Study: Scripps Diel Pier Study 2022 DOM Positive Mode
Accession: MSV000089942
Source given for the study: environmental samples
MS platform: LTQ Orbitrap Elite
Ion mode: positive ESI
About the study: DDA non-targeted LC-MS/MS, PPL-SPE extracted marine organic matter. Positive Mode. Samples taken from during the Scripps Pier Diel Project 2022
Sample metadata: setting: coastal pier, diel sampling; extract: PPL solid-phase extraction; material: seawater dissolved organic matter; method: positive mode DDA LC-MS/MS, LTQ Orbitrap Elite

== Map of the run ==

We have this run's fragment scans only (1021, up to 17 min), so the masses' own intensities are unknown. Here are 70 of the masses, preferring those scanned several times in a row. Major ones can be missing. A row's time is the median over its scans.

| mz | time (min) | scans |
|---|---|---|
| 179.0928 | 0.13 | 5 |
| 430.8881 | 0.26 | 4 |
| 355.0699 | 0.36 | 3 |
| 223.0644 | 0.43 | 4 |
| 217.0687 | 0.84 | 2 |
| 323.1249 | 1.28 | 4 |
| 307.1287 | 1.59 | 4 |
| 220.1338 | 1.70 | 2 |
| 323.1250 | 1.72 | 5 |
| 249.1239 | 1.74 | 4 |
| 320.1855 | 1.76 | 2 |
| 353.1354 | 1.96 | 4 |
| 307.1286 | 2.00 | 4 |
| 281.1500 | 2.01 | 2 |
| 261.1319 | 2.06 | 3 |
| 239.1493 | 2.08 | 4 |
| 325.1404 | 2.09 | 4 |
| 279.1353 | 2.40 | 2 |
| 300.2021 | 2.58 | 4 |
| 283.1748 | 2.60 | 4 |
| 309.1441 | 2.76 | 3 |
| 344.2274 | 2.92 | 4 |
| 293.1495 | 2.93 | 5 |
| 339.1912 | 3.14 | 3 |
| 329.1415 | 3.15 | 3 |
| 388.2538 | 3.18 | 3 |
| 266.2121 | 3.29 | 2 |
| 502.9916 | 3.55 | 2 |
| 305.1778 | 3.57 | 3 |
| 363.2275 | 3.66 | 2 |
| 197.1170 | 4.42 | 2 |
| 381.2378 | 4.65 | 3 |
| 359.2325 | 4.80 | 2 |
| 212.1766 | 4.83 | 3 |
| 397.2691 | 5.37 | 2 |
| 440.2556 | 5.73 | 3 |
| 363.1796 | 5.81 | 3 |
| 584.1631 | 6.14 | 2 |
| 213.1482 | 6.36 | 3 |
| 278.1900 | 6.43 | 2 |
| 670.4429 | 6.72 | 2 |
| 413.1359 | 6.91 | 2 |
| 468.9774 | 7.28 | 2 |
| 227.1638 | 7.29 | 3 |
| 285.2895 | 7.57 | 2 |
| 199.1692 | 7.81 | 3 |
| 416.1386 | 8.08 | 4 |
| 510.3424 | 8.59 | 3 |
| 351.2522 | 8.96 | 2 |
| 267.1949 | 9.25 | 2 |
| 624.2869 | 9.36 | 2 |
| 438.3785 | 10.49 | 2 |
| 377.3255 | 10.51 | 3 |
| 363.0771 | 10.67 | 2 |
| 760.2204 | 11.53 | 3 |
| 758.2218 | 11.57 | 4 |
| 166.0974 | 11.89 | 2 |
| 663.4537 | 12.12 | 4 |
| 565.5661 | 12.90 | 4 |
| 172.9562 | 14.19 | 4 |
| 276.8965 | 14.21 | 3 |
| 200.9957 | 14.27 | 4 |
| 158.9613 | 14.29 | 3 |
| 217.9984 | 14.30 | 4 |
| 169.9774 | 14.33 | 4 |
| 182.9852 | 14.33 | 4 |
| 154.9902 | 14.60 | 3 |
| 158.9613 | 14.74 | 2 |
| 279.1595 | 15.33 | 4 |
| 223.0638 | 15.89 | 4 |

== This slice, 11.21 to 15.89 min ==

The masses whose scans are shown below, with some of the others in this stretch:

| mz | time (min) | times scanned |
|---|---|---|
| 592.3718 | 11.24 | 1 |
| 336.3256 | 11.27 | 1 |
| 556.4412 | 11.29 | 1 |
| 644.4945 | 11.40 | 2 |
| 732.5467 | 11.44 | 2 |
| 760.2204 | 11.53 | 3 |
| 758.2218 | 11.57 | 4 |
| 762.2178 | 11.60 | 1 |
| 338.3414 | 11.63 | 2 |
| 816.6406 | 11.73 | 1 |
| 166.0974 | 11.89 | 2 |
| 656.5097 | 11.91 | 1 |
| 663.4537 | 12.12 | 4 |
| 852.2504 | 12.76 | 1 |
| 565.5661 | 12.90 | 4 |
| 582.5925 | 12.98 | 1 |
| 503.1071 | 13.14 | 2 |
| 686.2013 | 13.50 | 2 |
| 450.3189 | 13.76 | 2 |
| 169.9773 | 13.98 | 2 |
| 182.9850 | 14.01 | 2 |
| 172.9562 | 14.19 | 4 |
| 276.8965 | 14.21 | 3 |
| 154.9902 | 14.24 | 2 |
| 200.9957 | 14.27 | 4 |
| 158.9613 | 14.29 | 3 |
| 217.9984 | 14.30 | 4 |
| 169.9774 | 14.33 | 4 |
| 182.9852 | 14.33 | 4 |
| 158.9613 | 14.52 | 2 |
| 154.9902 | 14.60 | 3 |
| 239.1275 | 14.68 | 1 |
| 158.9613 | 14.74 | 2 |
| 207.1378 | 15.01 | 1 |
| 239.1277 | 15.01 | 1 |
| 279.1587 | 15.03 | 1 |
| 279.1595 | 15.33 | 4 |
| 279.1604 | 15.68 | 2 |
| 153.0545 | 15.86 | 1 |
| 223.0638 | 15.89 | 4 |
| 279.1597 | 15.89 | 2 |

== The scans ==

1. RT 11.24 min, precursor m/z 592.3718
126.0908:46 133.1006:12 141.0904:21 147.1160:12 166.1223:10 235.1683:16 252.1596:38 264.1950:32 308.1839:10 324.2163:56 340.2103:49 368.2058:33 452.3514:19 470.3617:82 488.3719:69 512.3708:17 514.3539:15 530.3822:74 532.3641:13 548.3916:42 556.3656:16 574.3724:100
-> Small ions: 166.1223 C10H16NO+, 147.1160 C11H15+, 141.0904 C8H13O2+, 133.1006 C10H13+, 126.0908 C7H12NO+.

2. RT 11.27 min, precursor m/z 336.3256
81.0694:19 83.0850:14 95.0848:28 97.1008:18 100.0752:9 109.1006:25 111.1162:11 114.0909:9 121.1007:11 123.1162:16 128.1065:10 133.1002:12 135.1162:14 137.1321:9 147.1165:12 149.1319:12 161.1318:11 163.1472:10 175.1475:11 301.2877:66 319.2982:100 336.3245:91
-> Composition C22H42NO+; not identified further.
Annotated peaks:
m/z 336.3245 C22H42NO+ (precursor)
m/z 319.2982 C22H39O+ (NH3 lost)
m/z 301.2877 C22H37+ (H2O + NH3 lost)
m/z 175.1475 C13H19+
m/z 163.1472 C12H19+ (C10H23NO lost)
m/z 161.1318 C12H17+
m/z 149.1319 C11H17+ (C11H25NO lost)
m/z 147.1165 C11H15+
m/z 137.1321 C10H17+ (C12H25NO lost)
m/z 135.1162 C10H15+
m/z 133.1002 C10H13+
m/z 128.1065 C7H14NO+
m/z 123.1162 C9H15+
m/z 121.1007 C9H13+
m/z 114.0909 C6H12NO+
m/z 111.1162 C8H15+
m/z 109.1006 C8H13+
m/z 100.0752 C5H10NO+
m/z 97.1008 C7H13+
m/z 95.0848 C7H11+
m/z 83.0850 C6H11+
m/z 81.0694 C6H9+

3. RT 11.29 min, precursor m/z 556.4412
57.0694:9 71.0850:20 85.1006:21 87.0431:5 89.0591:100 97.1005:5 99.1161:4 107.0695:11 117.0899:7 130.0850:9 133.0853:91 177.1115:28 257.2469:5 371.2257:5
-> [M+NH4]+ of C28H58O9; probably Octaethylene glycol monododecyl ether, CCCCCCCCCCCCOCCOCCOCCOCCOCCOCCOCCOCCO or a near isomer.
Annotated peaks:
m/z 371.2257 C16H35O9+ (C12H27N lost)
m/z 257.2469 C16H33O2+
m/z 177.1115 C8H17O4+
m/z 133.0853 C6H13O3+
m/z 117.0899 C6H13O2+
m/z 107.0695 C4H11O3+
m/z 99.1161 C7H15+
m/z 97.1005 C7H13+
m/z 89.0591 C4H9O2+
m/z 87.0431 C4H7O2+
m/z 85.1006 C6H13+
m/z 71.0850 C5H11+
m/z 57.0694 C4H9+

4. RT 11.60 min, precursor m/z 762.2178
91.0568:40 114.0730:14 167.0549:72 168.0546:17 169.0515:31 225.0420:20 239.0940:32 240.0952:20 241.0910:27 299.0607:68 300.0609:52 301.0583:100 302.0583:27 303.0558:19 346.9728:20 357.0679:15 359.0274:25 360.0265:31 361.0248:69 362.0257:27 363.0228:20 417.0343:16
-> Small ions: 168.0546 C10H6N3+.

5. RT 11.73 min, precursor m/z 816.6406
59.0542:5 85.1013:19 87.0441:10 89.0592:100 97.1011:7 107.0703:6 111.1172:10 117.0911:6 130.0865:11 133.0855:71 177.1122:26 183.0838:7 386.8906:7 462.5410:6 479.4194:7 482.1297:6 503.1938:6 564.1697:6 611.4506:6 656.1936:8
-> C42H90NO13+; most likely C42H86O13 as [M+NH4]+. No structure assigned.
Annotated peaks:
m/z 177.1122 C8H17O4+
m/z 133.0855 C6H13O3+
m/z 117.0911 C6H13O2+
m/z 111.1172 C8H15+
m/z 107.0703 C4H11O3+
m/z 97.1011 C7H13+
m/z 89.0592 C4H9O2+
m/z 87.0441 C4H7O2+
m/z 85.1013 C6H13+

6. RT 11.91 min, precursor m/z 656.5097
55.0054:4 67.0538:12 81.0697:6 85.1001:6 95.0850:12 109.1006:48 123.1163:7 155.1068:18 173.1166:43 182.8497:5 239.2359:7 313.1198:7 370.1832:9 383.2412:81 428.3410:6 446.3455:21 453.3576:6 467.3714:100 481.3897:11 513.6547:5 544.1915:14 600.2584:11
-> Composition C37H70NO8+; not identified further.
Annotated peaks:
m/z 467.3714 C28H51O5+ (C9H19NO3 lost)
m/z 446.3455 C24H48NO6+
m/z 383.2412 C21H35O6+
m/z 239.2359 C16H31O+
m/z 173.1166 C9H17O3+
m/z 155.1068 C9H15O2+
m/z 123.1163 C9H15+
m/z 109.1006 C8H13+
m/z 95.0850 C7H11+
m/z 85.1001 C6H13+
m/z 81.0697 C6H9+
m/z 67.0538 C5H7+

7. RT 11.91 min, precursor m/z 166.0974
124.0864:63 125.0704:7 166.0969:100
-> C8H12N3O+; most likely C8H11N3O as [M+H]+. No structure assigned.
Structure candidates for C8H11N3O [M+H]+, most likely first:
N-(4,6-dimethylpyrimidin-2-yl)acetamide, CC(=O)Nc1nc(C)cc(C)n1, p=0.05
N-(2,5-dimethylpyrimidin-4-yl)acetamide, CC(=O)Nc1nc(C)ncc1C (in silico), p=0.05
other, p=0.90
Annotated peaks:
m/z 166.0969 C8H12N3O+ (precursor)
m/z 125.0704 C6H9N2O+ (C2H3N lost)
m/z 124.0864 C6H10N3+ (C2H2O lost)

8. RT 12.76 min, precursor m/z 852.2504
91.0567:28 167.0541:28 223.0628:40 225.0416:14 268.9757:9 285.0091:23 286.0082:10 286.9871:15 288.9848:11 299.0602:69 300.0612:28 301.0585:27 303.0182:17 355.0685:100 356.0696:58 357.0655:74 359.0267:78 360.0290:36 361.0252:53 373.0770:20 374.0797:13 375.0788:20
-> Reads as siloxane background ion.

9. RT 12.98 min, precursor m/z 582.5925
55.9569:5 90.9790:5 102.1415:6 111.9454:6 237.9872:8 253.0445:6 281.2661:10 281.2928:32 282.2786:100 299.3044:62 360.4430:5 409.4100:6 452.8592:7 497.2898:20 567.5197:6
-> Composition C36H76N3O2+; not identified further. Another ion of the same compound would help confirm this.
Annotated peaks:
m/z 299.3044 C18H39N2O+
m/z 282.2786 C18H36NO+

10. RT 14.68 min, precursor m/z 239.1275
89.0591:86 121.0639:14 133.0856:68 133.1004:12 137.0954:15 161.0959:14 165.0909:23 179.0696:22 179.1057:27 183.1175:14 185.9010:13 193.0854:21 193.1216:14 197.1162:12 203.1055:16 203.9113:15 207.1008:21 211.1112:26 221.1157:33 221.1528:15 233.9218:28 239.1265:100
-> C13H19O4+; most likely C13H18O4 as [M+H]+. No structure assigned.
Annotated peaks:
m/z 239.1265 C13H19O4+ (precursor)
m/z 221.1157 C13H17O3+ (H2O lost)
m/z 207.1008 C12H15O3+ (CH4O lost)
m/z 203.1055 C13H15O2+ (2 H2O lost)
m/z 197.1162 C11H17O3+ (C2H2O lost)
m/z 193.1216 C12H17O2+ (CH2O2 lost)
m/z 193.0854 C11H13O3+ (C2H6O lost)
m/z 179.1057 C11H15O2+ (C2H4O2 lost)
m/z 179.0696 C10H11O3+ (C3H8O lost)
m/z 165.0909 C10H13O2+ (C3H6O2 lost)
m/z 161.0959 C11H13O+ (C2H6O3 lost)
m/z 137.0954 C9H13O+ (C4H6O3 lost)
m/z 133.1004 C10H13+ (C3H6O4 lost)
m/z 133.0856 C6H13O3+ (C7H6O lost)
m/z 121.0639 C8H9O+ (C5H10O3 lost)
m/z 89.0591 C4H9O2+ (C9H10O2 lost)

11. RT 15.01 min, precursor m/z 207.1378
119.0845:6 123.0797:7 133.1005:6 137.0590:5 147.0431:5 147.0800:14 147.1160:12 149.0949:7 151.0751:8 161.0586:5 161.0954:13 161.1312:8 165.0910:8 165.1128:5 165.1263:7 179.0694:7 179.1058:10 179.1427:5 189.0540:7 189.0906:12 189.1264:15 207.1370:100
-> Composition C13H19O2+; not identified further.
Annotated peaks:
m/z 207.1370 C13H19O2+ (precursor)
m/z 189.1264 C13H17O+ (H2O lost)
m/z 179.1427 C12H19O+ (CO lost)
m/z 179.1058 C11H15O2+ (C2H4 lost)
m/z 165.1263 C11H17O+ (C2H2O lost)
m/z 165.0910 C10H13O2+ (C3H6 lost)
m/z 161.1312 C12H17+ (CH2O2 lost)
m/z 161.0954 C11H13O+ (C2H6O lost)
m/z 151.0751 C9H11O2+ (C4H8 lost)
m/z 149.0949 C10H13O+ (C3H6O lost)
m/z 147.1160 C11H15+ (C2H4O2 lost)
m/z 147.0800 C10H11O+ (C3H8O lost)
m/z 137.0590 C8H9O2+ (C5H10 lost)
m/z 133.1005 C10H13+ (C3H6O2 lost)
m/z 123.0797 C8H11O+ (C5H8O lost)
m/z 119.0845 C9H11+ (C4H8O2 lost)

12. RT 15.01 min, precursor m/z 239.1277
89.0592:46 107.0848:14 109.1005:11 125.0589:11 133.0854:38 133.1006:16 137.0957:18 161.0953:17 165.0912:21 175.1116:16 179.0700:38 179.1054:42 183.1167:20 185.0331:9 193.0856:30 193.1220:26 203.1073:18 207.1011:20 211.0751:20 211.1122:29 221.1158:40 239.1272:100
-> C13H19O4+; most likely C13H18O4 as [M+H]+. No structure assigned.
Structure candidates for C13H18O4 [M+H]+, most likely first:
CC12CCC(=O)C(CCC(=O)O)C1CCC2=O, p=0.09
CC12C=CC3(OO1)C(C)(C)CCC(=O)C3(C)O2, p=0.07
other, p=0.84
Annotated peaks:
m/z 239.1272 C13H19O4+ (precursor)
m/z 221.1158 C13H17O3+ (H2O lost)
m/z 207.1011 C12H15O3+ (CH4O lost)
m/z 193.1220 C12H17O2+ (CH2O2 lost)
m/z 193.0856 C11H13O3+ (C2H6O lost)
m/z 179.1054 C11H15O2+ (C2H4O2 lost)
m/z 179.0700 C10H11O3+ (C3H8O lost)
m/z 175.1116 C12H15O+ (CH2O2 + H2O lost)
m/z 165.0912 C10H13O2+ (C3H6O2 lost)
m/z 161.0953 C11H13O+ (C2H6O3 lost)
m/z 137.0957 C9H13O+ (C4H6O3 lost)
m/z 133.1006 C10H13+ (C3H6O4 lost)
m/z 133.0854 C6H13O3+ (C7H6O lost)
m/z 125.0589 C7H9O2+ (C6H10O2 lost)
m/z 109.1005 C8H13+ (C5H6O4 lost)
m/z 107.0848 C8H11+ (C5H8O4 lost)
m/z 89.0592 C4H9O2+ (C9H10O2 lost)

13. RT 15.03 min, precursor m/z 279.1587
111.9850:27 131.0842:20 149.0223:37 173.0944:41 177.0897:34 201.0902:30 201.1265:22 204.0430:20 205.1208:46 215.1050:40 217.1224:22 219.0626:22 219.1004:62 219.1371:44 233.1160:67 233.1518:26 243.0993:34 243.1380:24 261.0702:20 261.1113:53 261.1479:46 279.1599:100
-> C16H23O4+; most likely C16H22O4 as [M+H]+. No structure assigned.
Annotated peaks:
m/z 279.1599 C16H23O4+ (precursor)
m/z 261.1479 C16H21O3+ (H2O lost)
m/z 233.1518 C15H21O2+ (CH2O2 lost)
m/z 233.1160 C14H17O3+ (C2H6O lost)
m/z 219.1371 C14H19O2+ (C2H4O2 lost)
m/z 219.1004 C13H15O3+ (C3H8O lost)
m/z 217.1224 C14H17O2+ (C2H6O2 lost)
m/z 215.1050 C14H15O2+
m/z 205.1208 C13H17O2+ (C3H6O2 lost)
m/z 201.1265 C14H17O+ (C2H6O3 lost)
m/z 201.0902 C13H13O2+
m/z 177.0897 C11H13O2+ (C5H10O2 lost)
m/z 173.0944 C12H13O+ (C4H10O3 lost)
m/z 149.0223 C8H5O3+ (C8H18O lost)
m/z 131.0842 C10H11+ (C6H12O4 lost)

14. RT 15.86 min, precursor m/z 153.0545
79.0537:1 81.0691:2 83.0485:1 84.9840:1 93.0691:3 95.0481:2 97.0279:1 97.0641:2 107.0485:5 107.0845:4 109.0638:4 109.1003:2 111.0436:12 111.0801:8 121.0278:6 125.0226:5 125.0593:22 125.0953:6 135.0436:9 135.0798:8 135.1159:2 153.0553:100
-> Composition C8H9O3+; not identified further.
Annotated peaks:
m/z 153.0553 C8H9O3+ (precursor)
m/z 135.0436 C8H7O2+ (H2O lost)
m/z 125.0593 C7H9O2+ (CO lost)
m/z 125.0226 C6H5O3+ (C2H4 lost)
m/z 121.0278 C7H5O2+ (CH4O lost)
m/z 111.0436 C6H7O2+ (C2H2O lost)
m/z 109.0638 C7H9O+ (CO2 lost)
m/z 107.0485 C7H7O+ (CH2O2 lost)
m/z 97.0641 C6H9O+ (C2O2 lost)
m/z 97.0279 C5H5O2+ (C3H4O lost)
m/z 95.0481 C6H7O+ (C2H2O2 lost)
m/z 83.0485 C5H7O+ (C3H2O2 lost)
m/z 81.0691 C6H9+ (C2O3 lost)
m/z 79.0537 C6H7+ (C2H2O3 lost)

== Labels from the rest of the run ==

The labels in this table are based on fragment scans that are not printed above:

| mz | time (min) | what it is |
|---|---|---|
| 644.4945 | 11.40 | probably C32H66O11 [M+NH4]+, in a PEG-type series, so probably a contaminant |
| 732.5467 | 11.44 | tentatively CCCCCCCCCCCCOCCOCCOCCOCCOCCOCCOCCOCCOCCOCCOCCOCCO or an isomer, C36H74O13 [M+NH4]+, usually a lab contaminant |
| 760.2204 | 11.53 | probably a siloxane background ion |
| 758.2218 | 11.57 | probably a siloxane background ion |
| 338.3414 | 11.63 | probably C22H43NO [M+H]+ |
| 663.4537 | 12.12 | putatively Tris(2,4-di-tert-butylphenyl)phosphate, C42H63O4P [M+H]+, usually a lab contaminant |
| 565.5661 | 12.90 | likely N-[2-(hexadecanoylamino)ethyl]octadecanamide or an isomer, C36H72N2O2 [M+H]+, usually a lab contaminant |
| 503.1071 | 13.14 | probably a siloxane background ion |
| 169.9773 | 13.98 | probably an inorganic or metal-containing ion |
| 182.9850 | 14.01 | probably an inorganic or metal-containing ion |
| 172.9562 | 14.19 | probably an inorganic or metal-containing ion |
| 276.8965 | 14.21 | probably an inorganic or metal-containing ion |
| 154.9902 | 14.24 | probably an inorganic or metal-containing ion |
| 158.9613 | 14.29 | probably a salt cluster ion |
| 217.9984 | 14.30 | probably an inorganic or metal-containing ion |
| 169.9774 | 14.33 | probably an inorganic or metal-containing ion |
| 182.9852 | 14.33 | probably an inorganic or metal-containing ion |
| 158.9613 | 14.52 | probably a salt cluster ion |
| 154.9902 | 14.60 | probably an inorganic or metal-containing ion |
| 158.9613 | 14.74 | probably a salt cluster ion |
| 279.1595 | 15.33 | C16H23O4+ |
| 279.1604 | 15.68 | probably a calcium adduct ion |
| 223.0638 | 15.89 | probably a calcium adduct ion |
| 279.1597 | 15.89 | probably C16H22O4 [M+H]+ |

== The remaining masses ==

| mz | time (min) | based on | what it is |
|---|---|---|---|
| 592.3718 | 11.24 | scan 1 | unassigned |
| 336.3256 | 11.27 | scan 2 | C22H42NO+ |
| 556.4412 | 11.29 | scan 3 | likely Octaethylene glycol monododecyl ether or an isomer, C28H58O9 [M+NH4]+, usually a lab contaminant |
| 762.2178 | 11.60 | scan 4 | unassigned |
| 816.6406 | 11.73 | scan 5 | probably C42H86O13 [M+NH4]+ |
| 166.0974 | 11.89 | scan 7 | probably C8H11N3O [M+H]+ |
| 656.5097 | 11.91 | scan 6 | C37H70NO8+ |
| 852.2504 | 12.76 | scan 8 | probably a siloxane background ion |
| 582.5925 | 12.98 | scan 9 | probably C36H76N3O2+ |
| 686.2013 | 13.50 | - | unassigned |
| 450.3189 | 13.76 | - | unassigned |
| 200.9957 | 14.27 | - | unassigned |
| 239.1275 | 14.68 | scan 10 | probably C13H18O4 [M+H]+ |
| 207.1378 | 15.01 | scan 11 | C13H19O2+ |
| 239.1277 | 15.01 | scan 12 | probably C13H18O4 [M+H]+ |
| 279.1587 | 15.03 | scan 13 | probably C16H22O4 [M+H]+ |
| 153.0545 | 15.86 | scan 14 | C8H9O3+ |